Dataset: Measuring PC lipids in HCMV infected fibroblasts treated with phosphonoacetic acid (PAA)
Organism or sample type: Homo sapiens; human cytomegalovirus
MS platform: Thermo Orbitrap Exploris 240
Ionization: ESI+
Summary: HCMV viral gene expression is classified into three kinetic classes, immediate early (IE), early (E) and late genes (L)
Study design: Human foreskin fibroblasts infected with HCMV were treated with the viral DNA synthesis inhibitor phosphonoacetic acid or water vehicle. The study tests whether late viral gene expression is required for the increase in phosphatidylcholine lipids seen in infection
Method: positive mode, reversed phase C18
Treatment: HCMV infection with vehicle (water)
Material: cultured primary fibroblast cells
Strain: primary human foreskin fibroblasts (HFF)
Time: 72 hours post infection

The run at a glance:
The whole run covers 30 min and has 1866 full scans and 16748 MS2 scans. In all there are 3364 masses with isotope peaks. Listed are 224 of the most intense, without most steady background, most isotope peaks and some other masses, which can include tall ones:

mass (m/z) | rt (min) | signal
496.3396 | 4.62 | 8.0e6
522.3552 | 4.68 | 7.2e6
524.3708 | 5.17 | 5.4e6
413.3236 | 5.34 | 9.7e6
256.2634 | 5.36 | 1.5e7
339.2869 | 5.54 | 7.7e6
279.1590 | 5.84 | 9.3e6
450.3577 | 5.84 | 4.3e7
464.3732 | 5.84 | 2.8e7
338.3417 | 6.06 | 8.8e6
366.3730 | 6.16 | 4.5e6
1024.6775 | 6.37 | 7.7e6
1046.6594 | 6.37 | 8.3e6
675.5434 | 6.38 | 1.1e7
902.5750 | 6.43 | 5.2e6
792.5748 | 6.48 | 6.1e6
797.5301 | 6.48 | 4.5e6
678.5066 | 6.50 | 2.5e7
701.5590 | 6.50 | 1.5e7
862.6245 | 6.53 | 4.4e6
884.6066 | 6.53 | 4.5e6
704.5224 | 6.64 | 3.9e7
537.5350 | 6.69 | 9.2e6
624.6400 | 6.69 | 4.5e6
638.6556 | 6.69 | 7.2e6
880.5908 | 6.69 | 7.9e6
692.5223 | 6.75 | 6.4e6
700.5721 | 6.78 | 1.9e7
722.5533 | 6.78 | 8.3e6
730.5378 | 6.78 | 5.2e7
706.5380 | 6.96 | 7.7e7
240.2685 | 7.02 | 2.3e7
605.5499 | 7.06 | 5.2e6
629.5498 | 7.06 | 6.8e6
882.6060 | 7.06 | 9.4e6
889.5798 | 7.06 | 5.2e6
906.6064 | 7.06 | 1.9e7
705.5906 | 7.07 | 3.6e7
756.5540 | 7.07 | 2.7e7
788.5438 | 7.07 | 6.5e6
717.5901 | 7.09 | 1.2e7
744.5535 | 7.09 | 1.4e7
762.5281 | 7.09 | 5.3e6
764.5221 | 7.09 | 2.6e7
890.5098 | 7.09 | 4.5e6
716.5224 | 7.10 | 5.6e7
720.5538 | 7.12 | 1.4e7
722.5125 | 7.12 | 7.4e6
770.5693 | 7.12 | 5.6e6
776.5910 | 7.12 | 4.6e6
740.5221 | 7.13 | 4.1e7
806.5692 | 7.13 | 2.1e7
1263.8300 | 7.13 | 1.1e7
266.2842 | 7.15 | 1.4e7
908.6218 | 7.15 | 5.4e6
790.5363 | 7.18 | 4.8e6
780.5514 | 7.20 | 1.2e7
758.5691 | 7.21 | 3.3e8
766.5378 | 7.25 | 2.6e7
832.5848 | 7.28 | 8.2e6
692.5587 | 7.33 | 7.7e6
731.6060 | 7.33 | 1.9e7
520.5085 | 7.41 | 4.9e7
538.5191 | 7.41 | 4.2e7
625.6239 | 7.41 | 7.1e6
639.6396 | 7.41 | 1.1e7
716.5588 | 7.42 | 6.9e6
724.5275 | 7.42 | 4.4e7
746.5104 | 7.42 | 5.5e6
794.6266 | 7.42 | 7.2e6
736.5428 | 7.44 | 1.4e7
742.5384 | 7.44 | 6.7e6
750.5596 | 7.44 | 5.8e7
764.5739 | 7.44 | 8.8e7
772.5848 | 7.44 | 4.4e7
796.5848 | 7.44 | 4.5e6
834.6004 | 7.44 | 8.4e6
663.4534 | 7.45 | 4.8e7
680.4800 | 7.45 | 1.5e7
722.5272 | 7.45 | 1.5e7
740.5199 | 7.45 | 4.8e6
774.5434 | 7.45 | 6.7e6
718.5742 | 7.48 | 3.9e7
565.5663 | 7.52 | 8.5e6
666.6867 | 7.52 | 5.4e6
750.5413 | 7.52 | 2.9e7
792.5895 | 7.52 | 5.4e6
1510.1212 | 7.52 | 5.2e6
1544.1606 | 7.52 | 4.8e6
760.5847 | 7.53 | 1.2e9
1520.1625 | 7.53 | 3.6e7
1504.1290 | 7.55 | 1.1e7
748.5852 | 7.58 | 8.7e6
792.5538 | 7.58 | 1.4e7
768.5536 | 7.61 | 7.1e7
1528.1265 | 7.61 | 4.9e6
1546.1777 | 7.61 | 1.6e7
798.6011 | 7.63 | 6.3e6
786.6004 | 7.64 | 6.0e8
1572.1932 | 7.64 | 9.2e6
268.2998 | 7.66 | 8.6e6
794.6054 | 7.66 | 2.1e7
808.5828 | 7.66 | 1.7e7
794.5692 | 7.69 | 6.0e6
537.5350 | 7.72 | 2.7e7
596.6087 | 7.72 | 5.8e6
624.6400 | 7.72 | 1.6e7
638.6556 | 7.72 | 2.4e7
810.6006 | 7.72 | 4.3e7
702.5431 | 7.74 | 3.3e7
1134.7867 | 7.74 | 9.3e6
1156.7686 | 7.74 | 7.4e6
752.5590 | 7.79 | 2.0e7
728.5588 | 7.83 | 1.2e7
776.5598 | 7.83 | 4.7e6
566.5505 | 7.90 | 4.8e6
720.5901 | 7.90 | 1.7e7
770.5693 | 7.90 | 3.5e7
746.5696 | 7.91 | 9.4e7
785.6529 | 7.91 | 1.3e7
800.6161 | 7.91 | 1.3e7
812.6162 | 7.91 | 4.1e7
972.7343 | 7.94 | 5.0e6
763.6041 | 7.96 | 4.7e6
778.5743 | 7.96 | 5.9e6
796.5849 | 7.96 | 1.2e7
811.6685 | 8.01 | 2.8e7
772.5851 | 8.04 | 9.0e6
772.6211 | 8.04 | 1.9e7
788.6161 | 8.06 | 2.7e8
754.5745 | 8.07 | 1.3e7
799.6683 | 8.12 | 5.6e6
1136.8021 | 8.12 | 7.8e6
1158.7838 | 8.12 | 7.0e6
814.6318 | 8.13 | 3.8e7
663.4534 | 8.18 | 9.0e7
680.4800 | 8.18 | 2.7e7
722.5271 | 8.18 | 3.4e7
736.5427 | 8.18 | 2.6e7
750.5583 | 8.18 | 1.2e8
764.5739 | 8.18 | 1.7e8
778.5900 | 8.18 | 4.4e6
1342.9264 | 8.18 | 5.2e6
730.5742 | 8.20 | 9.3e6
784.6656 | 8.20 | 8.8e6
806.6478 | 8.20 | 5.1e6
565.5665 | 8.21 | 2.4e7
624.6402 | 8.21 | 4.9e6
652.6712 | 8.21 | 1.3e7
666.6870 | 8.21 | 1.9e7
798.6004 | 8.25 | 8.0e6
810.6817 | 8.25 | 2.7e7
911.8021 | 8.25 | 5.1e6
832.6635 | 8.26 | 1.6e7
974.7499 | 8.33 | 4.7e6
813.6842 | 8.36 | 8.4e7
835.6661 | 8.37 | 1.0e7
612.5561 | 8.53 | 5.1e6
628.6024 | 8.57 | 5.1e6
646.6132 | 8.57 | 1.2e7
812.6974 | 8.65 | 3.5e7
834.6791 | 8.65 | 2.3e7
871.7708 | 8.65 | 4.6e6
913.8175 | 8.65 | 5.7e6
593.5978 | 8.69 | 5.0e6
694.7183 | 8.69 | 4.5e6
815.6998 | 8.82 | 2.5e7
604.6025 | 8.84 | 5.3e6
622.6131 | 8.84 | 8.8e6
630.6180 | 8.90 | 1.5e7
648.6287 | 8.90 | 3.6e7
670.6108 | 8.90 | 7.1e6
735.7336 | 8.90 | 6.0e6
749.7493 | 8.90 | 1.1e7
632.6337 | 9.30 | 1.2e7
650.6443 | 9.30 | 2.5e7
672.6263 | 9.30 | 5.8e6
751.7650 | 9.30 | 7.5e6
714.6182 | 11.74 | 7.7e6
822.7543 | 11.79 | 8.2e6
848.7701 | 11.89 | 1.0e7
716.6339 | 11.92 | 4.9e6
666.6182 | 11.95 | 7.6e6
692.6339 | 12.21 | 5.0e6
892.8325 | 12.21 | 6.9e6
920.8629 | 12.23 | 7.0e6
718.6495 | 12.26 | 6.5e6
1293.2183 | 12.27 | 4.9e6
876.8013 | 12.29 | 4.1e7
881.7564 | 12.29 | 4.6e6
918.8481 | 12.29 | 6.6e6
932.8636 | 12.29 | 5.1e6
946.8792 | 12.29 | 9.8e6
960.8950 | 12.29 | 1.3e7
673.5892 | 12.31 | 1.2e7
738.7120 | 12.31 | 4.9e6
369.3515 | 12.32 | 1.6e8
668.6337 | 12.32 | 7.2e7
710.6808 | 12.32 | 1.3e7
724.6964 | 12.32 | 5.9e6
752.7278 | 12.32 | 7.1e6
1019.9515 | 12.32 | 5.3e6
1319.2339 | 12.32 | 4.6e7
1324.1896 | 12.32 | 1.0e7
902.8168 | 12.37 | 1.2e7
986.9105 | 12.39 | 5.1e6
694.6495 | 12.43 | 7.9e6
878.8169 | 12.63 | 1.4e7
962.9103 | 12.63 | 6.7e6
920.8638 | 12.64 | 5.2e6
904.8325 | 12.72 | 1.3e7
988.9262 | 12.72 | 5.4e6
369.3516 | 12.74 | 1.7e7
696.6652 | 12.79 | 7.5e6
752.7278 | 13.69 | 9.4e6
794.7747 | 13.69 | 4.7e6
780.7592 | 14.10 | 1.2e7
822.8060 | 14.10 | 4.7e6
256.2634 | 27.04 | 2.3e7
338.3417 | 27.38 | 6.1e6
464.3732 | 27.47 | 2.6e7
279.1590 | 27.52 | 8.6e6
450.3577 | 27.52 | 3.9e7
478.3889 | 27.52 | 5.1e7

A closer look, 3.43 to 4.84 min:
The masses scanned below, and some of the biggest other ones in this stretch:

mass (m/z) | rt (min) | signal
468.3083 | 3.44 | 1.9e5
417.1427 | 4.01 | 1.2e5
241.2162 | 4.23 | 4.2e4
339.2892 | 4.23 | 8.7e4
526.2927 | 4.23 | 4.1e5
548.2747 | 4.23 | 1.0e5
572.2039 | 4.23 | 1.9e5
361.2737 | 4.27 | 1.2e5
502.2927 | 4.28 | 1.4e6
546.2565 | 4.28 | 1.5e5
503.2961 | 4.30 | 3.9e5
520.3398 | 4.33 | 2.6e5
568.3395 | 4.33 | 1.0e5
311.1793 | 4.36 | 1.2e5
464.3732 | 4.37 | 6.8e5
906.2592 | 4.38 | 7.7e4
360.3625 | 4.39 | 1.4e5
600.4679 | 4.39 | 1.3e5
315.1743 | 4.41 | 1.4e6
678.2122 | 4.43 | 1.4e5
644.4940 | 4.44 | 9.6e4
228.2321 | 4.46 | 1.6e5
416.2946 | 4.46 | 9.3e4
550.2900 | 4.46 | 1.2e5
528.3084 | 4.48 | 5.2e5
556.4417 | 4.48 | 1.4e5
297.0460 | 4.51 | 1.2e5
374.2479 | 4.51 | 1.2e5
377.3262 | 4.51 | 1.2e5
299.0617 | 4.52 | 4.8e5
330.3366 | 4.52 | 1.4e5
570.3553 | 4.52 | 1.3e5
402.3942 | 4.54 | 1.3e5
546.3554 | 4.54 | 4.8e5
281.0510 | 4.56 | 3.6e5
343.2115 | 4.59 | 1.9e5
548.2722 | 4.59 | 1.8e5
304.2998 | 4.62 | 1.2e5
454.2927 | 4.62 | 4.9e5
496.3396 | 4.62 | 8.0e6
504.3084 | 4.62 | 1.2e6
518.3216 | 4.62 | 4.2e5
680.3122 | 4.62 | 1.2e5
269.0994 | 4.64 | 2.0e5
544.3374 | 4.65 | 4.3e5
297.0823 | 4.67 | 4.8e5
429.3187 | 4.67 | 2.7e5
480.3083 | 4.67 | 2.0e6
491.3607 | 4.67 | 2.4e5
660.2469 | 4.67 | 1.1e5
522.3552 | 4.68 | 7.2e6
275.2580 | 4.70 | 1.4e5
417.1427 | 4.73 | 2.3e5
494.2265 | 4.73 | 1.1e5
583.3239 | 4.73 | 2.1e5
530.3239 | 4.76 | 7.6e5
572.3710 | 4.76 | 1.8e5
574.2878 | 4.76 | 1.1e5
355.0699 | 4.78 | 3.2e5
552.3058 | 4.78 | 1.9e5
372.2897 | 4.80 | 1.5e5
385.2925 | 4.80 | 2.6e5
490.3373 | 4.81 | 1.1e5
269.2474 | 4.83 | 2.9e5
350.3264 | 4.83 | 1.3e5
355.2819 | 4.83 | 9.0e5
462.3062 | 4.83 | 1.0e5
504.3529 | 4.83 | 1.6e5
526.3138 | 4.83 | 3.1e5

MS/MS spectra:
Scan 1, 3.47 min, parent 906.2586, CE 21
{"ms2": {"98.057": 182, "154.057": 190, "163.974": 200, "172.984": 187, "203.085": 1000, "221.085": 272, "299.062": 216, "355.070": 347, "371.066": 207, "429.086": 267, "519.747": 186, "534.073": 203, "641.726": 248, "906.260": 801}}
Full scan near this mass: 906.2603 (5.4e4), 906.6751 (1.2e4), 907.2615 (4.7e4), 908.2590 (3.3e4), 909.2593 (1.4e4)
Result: Likely siloxane background ion. A better scan would help confirm this. Estimated probability 0.93.

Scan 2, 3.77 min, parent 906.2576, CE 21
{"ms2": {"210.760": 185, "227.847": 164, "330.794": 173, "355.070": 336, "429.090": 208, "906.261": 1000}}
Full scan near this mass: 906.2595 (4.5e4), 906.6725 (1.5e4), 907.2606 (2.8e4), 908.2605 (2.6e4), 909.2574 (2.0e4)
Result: Likely siloxane background ion. A better scan would help confirm this. Estimated probability 0.93.

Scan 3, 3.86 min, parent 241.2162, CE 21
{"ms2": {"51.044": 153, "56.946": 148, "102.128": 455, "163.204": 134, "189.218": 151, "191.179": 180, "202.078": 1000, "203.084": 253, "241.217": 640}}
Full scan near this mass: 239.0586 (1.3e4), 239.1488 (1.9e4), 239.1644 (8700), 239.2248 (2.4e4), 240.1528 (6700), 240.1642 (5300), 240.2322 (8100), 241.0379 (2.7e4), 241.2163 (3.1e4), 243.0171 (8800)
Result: Best ion formula, uncertain: C15H29O2+. A better scan would help confirm this. Much of the strong signal is not assigned to this ion.

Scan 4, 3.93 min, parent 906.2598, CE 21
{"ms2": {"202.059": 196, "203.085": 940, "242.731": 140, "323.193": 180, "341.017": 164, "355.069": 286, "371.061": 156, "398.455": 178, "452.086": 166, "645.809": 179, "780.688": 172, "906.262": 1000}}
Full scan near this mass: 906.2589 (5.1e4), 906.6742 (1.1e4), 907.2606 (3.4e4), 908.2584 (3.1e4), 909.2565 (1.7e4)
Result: Likely siloxane background ion. A better scan would help confirm this. Estimated probability 0.93.

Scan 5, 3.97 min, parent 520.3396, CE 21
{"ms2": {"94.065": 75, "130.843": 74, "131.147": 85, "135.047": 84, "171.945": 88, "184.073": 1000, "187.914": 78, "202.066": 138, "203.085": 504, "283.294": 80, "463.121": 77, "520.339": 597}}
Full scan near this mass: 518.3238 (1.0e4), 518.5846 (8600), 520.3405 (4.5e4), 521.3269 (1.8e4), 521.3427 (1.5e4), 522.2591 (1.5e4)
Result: Tentatively the lipid LPC 18:2 (C26H50NO7P, [M+H]+). Estimated probability 0.63.
Fragment ions:
m/z 94.065 C6H8N+
m/z 184.073 C5H15NO4P+
m/z 203.085 C16H11+
m/z 520.339 precursor

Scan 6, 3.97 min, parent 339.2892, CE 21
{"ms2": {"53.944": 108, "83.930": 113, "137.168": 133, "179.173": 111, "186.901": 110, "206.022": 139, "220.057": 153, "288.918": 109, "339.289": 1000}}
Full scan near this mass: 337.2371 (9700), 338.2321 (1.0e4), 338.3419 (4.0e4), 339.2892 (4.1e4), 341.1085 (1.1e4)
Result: Best ion formula, uncertain: C21H39O3+. Possibly formed in the source.

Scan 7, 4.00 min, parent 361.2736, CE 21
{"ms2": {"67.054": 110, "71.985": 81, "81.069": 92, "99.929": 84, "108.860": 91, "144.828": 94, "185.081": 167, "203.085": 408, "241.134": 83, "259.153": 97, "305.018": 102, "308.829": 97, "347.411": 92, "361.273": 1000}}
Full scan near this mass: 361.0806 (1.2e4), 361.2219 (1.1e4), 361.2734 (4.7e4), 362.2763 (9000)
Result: Formula: undetermined. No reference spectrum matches.

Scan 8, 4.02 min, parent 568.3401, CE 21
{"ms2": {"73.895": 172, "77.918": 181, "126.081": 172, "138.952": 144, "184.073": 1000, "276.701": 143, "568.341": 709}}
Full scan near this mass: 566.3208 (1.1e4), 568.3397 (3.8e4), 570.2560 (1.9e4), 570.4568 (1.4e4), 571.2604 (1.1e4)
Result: Tentatively the lipid LPC 22:6 (C30H50NO7P, [M+H]+). Estimated probability 0.66.
Fragment ions:
m/z 184.073 C5H15NO4P+
m/z 568.341 precursor

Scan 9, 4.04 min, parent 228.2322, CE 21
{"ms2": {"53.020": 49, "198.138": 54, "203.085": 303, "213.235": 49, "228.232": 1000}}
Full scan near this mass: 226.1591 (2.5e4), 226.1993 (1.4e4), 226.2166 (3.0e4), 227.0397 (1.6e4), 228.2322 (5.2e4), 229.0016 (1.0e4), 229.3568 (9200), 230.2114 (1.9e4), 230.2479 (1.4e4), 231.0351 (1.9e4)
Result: Ion formula C14H30NO+; adduct and structure open. A better scan would help confirm this.

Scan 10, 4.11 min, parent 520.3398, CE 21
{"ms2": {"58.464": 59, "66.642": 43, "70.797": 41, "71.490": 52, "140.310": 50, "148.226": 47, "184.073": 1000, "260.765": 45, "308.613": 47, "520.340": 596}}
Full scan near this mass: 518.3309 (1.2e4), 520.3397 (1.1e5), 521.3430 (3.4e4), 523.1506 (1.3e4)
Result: Likely the lipid LPC 18:2 (C26H50NO7P, [M+H]+). A better scan would help confirm this. Estimated probability 0.72.
Fragment ions:
m/z 184.073 C5H15NO4P+
m/z 520.340 precursor

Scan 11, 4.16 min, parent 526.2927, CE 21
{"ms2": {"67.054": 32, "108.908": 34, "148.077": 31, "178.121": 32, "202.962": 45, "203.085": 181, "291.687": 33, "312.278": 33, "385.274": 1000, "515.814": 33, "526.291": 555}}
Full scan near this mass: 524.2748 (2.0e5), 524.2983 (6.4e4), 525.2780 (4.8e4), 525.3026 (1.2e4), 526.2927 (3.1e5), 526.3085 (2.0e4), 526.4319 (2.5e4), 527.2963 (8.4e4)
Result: lysophosphatidylethanolamine; LPE 22:6; C27H44NO7P; [M+H]+. Double-bond position and branching are not determined.
Fragment ions:
m/z 203.085 C16H11+
m/z 385.274 C25H37O3+ (C2H8NO4P lost)
m/z 526.291 precursor

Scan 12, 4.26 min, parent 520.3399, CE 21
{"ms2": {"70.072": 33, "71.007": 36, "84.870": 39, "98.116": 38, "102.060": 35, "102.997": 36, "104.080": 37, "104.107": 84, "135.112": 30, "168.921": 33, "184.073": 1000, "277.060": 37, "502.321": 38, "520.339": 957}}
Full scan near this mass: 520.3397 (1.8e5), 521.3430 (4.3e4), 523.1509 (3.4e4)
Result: lysophosphatidylcholine; LPC 18:2; C26H50NO7P; [M+H]+.
Fragment ions:
m/z 104.107 C5H14NO+
m/z 184.073 C5H15NO4P+
m/z 520.339 precursor

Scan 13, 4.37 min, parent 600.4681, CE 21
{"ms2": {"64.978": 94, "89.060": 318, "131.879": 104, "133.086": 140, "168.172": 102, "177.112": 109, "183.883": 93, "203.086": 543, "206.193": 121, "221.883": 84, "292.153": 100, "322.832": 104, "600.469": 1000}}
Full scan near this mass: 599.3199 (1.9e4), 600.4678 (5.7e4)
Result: Ion formula C30H66NO10+; adduct and structure open.

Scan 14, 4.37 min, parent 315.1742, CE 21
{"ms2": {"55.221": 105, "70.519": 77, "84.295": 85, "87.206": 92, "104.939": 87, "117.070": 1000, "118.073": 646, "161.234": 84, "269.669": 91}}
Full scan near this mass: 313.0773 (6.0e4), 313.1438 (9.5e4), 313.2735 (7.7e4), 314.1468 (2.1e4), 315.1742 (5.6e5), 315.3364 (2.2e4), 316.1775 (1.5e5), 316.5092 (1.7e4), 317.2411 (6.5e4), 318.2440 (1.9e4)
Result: Best ion formula, uncertain: C23H23O+. A better scan would help confirm this. Estimated probability 0.76.
Fragment ions:
m/z 117.070 C9H9+ (C14H14O lost)

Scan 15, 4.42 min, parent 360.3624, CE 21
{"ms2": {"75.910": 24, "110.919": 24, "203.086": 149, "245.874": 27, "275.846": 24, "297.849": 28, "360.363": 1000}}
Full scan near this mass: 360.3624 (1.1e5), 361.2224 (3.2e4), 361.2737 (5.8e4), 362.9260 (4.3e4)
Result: Ion formula C25H46N+; adduct and structure open. A better scan would help confirm this.

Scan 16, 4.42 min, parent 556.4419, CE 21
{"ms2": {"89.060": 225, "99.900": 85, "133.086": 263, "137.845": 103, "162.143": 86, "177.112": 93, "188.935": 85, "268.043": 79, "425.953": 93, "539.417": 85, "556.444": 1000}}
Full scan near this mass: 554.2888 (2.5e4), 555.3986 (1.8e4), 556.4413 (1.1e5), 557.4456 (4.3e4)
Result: [M+NH4]+ of C28H58O9; a weak lead is Octaethylene glycol monododecyl ether, CCCCCCCCCCCCOCCOCCOCCOCCOCCOCCOCCOCCO or something close to it.

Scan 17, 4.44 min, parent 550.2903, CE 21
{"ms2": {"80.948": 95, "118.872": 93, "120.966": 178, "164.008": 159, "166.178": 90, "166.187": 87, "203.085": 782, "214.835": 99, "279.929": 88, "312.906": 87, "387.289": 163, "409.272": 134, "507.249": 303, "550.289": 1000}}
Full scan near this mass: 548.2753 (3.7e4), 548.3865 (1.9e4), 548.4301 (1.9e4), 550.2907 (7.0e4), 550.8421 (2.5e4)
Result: Tentatively the lipid LPE 22:5 (C27H46NO7P, [M+Na]+). A better scan would help confirm this. Estimated probability 0.67.
Fragment ions:
m/z 164.008 C2H8NNaO4P+
m/z 203.085 C16H11+
m/z 387.289 C25H39O3+ (C2H7NNaO4P lost)
m/z 507.249 C25H41NaO7P+ (C2H5N lost)
m/z 550.289 precursor

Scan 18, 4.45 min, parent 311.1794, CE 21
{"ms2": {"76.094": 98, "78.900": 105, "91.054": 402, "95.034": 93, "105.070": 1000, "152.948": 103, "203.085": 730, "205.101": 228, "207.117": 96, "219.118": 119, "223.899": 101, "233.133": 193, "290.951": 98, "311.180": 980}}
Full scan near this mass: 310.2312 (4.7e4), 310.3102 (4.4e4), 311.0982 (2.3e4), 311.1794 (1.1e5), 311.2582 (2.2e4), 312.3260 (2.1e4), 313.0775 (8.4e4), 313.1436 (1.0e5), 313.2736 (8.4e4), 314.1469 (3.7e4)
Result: Level 4: C24H23+.
Fragment ions:
m/z 91.054 C7H7+
m/z 105.070 C8H9+
m/z 203.085 C16H11+ (C8H12 lost)
m/z 205.101 C16H13+ (C8H10 lost)
m/z 207.117 C16H15+ (C8H8 lost)
m/z 233.133 C18H17+ (C6H6 lost)
m/z 311.180 precursor

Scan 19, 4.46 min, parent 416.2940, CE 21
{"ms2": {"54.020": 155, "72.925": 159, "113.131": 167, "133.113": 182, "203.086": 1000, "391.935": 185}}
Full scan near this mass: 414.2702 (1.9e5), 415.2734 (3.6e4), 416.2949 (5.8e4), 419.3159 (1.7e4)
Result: Candidate ion formulas, none certain: C29H38NO+, score 0.11. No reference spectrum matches.

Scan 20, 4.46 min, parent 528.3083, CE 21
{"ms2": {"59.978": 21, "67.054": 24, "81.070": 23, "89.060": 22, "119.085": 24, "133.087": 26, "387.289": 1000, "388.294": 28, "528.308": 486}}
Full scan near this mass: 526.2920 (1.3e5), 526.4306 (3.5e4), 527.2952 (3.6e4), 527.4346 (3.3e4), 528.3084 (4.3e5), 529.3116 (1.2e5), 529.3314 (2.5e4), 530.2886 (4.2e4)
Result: Appears at about the same time as scan 17, and the two masses fit one molecule, C27H46NO7P, as [M+Na]+ there and [M+H]+ here. [M+H]+ of LPE 22:5, C27H46NO7P (rule-based lipid annotation). Double-bond position and branching are not determined.
Fragment ions:
m/z 387.289 C25H39O3+ (C2H8NO4P lost)
m/z 528.308 precursor

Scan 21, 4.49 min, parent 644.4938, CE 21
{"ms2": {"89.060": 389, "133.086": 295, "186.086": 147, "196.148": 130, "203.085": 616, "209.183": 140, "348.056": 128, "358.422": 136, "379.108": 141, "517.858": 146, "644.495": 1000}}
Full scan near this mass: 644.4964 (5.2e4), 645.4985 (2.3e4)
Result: Ion C32H70NO11+, likely [M+NH4]+ of C32H66O11; structure open. Estimated probability 0.74.
Ranked candidates for C32H66O11 [M+NH4]+:
0.46 CCCCCCCCCCCCOCCOCCOCCOCCOCCOCCOCCOCCOCCOCCO
0.54 something else
Fragment ions:
m/z 89.060 C4H9O2+
m/z 133.086 C6H13O3+
m/z 203.085 C16H11+
m/z 644.495 precursor

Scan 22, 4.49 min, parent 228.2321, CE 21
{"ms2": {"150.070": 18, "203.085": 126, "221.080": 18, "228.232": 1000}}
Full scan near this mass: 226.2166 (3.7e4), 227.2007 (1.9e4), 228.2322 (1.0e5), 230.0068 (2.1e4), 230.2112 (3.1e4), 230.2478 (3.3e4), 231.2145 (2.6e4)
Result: Ion formula C14H30NO+; adduct and structure open. A better scan would help confirm this.

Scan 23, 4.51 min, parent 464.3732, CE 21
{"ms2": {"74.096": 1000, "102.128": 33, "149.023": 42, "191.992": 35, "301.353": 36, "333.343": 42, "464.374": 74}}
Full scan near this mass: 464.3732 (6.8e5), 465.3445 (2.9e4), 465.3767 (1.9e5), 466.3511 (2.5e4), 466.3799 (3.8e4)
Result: Best ion formula, uncertain: C28H50NO4+. Estimated probability 0.78.
Fragment ions:
m/z 74.096 C4H12N+
m/z 149.023 C8H5O3+
m/z 464.374 precursor

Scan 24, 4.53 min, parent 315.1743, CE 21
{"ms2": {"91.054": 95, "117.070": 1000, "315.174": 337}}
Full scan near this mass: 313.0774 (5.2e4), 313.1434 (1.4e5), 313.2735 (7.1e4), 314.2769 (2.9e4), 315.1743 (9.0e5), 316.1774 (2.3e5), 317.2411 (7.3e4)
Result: Best ion formula, uncertain: C23H23O+. Estimated probability 0.78.
Fragment ions:
m/z 91.054 C7H7+
m/z 117.070 C9H9+ (C14H14O lost)
m/z 315.174 precursor

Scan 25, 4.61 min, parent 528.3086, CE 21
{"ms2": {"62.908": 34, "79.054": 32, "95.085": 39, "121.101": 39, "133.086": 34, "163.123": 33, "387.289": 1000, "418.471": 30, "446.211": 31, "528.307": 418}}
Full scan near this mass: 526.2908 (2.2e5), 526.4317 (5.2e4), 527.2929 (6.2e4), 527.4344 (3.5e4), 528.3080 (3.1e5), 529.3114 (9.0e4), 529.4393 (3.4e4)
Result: Comes out with scan 17, and together they fit one molecule, C27H46NO7P, as [M+Na]+ there and [M+H]+ here. Fragments are those of a lysophosphatidylethanolamine. Mass fits LPE 22:5, C27H46NO7P, as [M+H]+.
Fragment ions:
m/z 387.289 C25H39O3+ (C2H8NO4P lost)
m/z 528.307 precursor

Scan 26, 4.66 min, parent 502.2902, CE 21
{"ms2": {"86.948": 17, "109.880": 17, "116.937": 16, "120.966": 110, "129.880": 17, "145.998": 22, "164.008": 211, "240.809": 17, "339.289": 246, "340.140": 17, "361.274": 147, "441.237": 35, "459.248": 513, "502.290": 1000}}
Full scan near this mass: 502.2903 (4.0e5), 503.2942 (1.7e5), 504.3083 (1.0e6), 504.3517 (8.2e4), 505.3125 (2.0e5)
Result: C23H46NO7P, [M+Na]+: LPE 18:1 or an isomer (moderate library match).
Fragment ions:
m/z 145.998 C2H6NNaO3P+
m/z 164.008 C2H8NNaO4P+
m/z 339.289 C21H39O3+ (C2H7NNaO4P lost)
m/z 441.237 C21H39NaO6P+ (C2H7NO lost)
m/z 459.248 C21H41NaO7P+ (C2H5N lost)
m/z 502.290 precursor

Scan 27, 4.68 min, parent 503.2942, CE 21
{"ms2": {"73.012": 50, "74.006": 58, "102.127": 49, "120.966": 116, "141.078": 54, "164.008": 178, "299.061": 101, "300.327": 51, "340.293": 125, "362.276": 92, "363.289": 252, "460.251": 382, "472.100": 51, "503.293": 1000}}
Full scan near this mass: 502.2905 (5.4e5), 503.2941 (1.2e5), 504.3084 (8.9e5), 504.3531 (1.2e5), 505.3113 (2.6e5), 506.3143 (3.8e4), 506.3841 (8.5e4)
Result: Ion formula C23H46NNaO7P+; adduct and structure open. The selected precursor is its M+1 isotope peak.

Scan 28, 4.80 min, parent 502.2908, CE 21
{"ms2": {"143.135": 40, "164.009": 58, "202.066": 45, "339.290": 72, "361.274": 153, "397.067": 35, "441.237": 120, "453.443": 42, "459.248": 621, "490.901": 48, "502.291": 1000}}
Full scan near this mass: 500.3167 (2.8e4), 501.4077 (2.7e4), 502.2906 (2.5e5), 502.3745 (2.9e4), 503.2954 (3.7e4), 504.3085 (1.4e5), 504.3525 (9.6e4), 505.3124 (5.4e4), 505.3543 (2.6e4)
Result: Tentative: LPE 18:1 (C23H46NO7P, [M+Na]+). The chain is known only by its carbons and double bonds.
Fragment ions:
m/z 164.009 C2H8NNaO4P+
m/z 339.290 C21H39O3+ (C2H7NNaO4P lost)
m/z 441.237 C21H39NaO6P+ (C2H7NO lost)
m/z 459.248 C21H41NaO7P+ (C2H5N lost)
m/z 502.291 precursor

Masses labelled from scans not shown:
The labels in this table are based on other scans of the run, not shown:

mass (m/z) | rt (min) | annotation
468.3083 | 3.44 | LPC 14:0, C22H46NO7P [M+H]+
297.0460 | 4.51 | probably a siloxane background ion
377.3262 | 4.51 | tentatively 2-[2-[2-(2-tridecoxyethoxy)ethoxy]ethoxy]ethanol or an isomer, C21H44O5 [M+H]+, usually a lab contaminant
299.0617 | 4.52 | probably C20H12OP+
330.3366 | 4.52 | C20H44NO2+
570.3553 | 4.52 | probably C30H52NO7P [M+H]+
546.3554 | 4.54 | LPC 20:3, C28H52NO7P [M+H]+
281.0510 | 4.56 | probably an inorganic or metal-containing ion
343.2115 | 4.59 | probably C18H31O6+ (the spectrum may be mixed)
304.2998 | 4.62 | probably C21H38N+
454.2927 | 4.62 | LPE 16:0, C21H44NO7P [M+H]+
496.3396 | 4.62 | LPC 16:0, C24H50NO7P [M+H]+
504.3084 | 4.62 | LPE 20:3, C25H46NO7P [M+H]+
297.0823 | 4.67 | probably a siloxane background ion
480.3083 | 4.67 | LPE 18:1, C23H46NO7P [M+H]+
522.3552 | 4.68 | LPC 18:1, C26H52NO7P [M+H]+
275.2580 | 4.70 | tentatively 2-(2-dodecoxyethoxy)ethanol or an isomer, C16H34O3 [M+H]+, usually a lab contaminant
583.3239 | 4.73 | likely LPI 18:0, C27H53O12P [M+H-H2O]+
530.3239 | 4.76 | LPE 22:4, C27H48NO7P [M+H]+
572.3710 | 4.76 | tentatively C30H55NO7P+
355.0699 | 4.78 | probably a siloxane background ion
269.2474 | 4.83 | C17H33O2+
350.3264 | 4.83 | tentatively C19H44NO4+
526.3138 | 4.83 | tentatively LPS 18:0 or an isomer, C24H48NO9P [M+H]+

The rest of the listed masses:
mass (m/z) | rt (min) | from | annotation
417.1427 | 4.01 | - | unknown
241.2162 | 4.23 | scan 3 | tentatively C15H29O2+ (the spectrum may be mixed)
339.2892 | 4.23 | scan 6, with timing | C21H39O3+, probably an in-source fragment of the molecule that gives 502.2927 (tentatively LPE 18:1 or an isomer)
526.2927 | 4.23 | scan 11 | LPE 22:6, C27H44NO7P [M+H]+
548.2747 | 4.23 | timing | probably [M+Na]+ of the molecule that gives 526.2927 (LPE 22:6)
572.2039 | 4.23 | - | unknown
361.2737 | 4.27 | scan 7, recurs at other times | unknown (perhaps background, or a peak's tail)
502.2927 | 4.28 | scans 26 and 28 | tentatively LPE 18:1 or an isomer, C23H46NO7P [M+Na]+
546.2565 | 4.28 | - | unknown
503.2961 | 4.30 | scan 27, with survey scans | probably an isotope peak of 502.2927
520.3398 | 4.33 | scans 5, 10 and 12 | likely LPC 18:2, C26H50NO7P [M+H]+
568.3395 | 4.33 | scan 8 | tentatively LPC 22:6, C30H50NO7P [M+H]+
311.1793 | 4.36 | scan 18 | C24H23+
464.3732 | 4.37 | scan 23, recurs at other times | tentatively C28H50NO4+ (perhaps background, or a peak's tail)
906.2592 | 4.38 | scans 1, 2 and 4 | probably a siloxane background ion
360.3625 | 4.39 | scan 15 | probably C25H46N+
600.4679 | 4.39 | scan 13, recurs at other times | probably C30H66NO10+ (perhaps background, or a peak's tail)
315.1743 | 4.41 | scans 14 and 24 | tentatively C23H23O+
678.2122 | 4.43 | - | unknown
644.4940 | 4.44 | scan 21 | probably C32H66O11 [M+NH4]+
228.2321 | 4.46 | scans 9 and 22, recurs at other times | probably C14H30NO+ (perhaps background, or a peak's tail)
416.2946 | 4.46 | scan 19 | unknown
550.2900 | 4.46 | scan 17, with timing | probably [M+Na]+ of the molecule that gives 528.3084 (LPE 22:5)
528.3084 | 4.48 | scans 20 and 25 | LPE 22:5, C27H46NO7P [M+H]+
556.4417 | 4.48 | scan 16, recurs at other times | tentatively Octaethylene glycol monododecyl ether or an isomer, C28H58O9 [M+NH4]+, usually a lab contaminant (perhaps background, or a peak's tail)
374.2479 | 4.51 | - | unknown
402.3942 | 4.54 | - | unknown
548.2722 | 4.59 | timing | probably [M+2Na-H]+ of the molecule that gives 504.3084 (LPE 20:3)
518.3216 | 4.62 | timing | probably [M+Na]+ of the molecule that gives 496.3396 (LPC 16:0)
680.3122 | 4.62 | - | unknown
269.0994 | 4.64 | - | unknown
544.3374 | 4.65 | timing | probably [M+Na]+ of the molecule that gives 522.3552 (LPC 18:1)
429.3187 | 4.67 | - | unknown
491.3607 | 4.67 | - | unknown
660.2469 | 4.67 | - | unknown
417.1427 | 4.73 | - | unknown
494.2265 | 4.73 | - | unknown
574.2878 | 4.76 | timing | probably [M+2Na-H]+ of the molecule that gives 530.3239 (LPE 22:4)
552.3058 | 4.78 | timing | probably [M+Na]+ of the molecule that gives 530.3239 (LPE 22:4)
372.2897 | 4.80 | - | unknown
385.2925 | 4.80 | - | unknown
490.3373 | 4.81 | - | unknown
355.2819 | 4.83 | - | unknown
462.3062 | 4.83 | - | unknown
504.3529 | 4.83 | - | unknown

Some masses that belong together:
- At 4.23 min, 2 masses probably come from one molecule, LPE 22:6 (C27H44NO7P): 526.2927 [M+H]+ and 548.2747 [M+Na]+.
- At 4.28 min, 2 masses probably come from one molecule, tentatively LPE 18:1 or an isomer (C23H46NO7P): 502.2927 [M+Na]+ and 339.2892 fragment.
- At 4.48 min, 2 masses probably come from one molecule, LPE 22:5 (C27H46NO7P): 528.3084 [M+H]+ and 550.2900 [M+Na]+.
- At 4.62 min, 2 masses probably come from one molecule, LPC 16:0 (C24H50NO7P): 496.3396 [M+H]+ and 518.3216 [M+Na]+.
- At 4.62 min, 2 masses probably come from one molecule, LPE 20:3 (C25H46NO7P): 504.3084 [M+H]+ and 548.2722 [M+2Na-H]+.
- At 4.68 min, 2 masses probably come from one molecule, LPC 18:1 (C26H52NO7P): 522.3552 [M+H]+ and 544.3374 [M+Na]+.
- At 4.76 min, 3 masses probably come from one molecule, LPE 22:4 (C27H48NO7P): 530.3239 [M+H]+, 552.3058 [M+Na]+ and 574.2878 [M+2Na-H]+.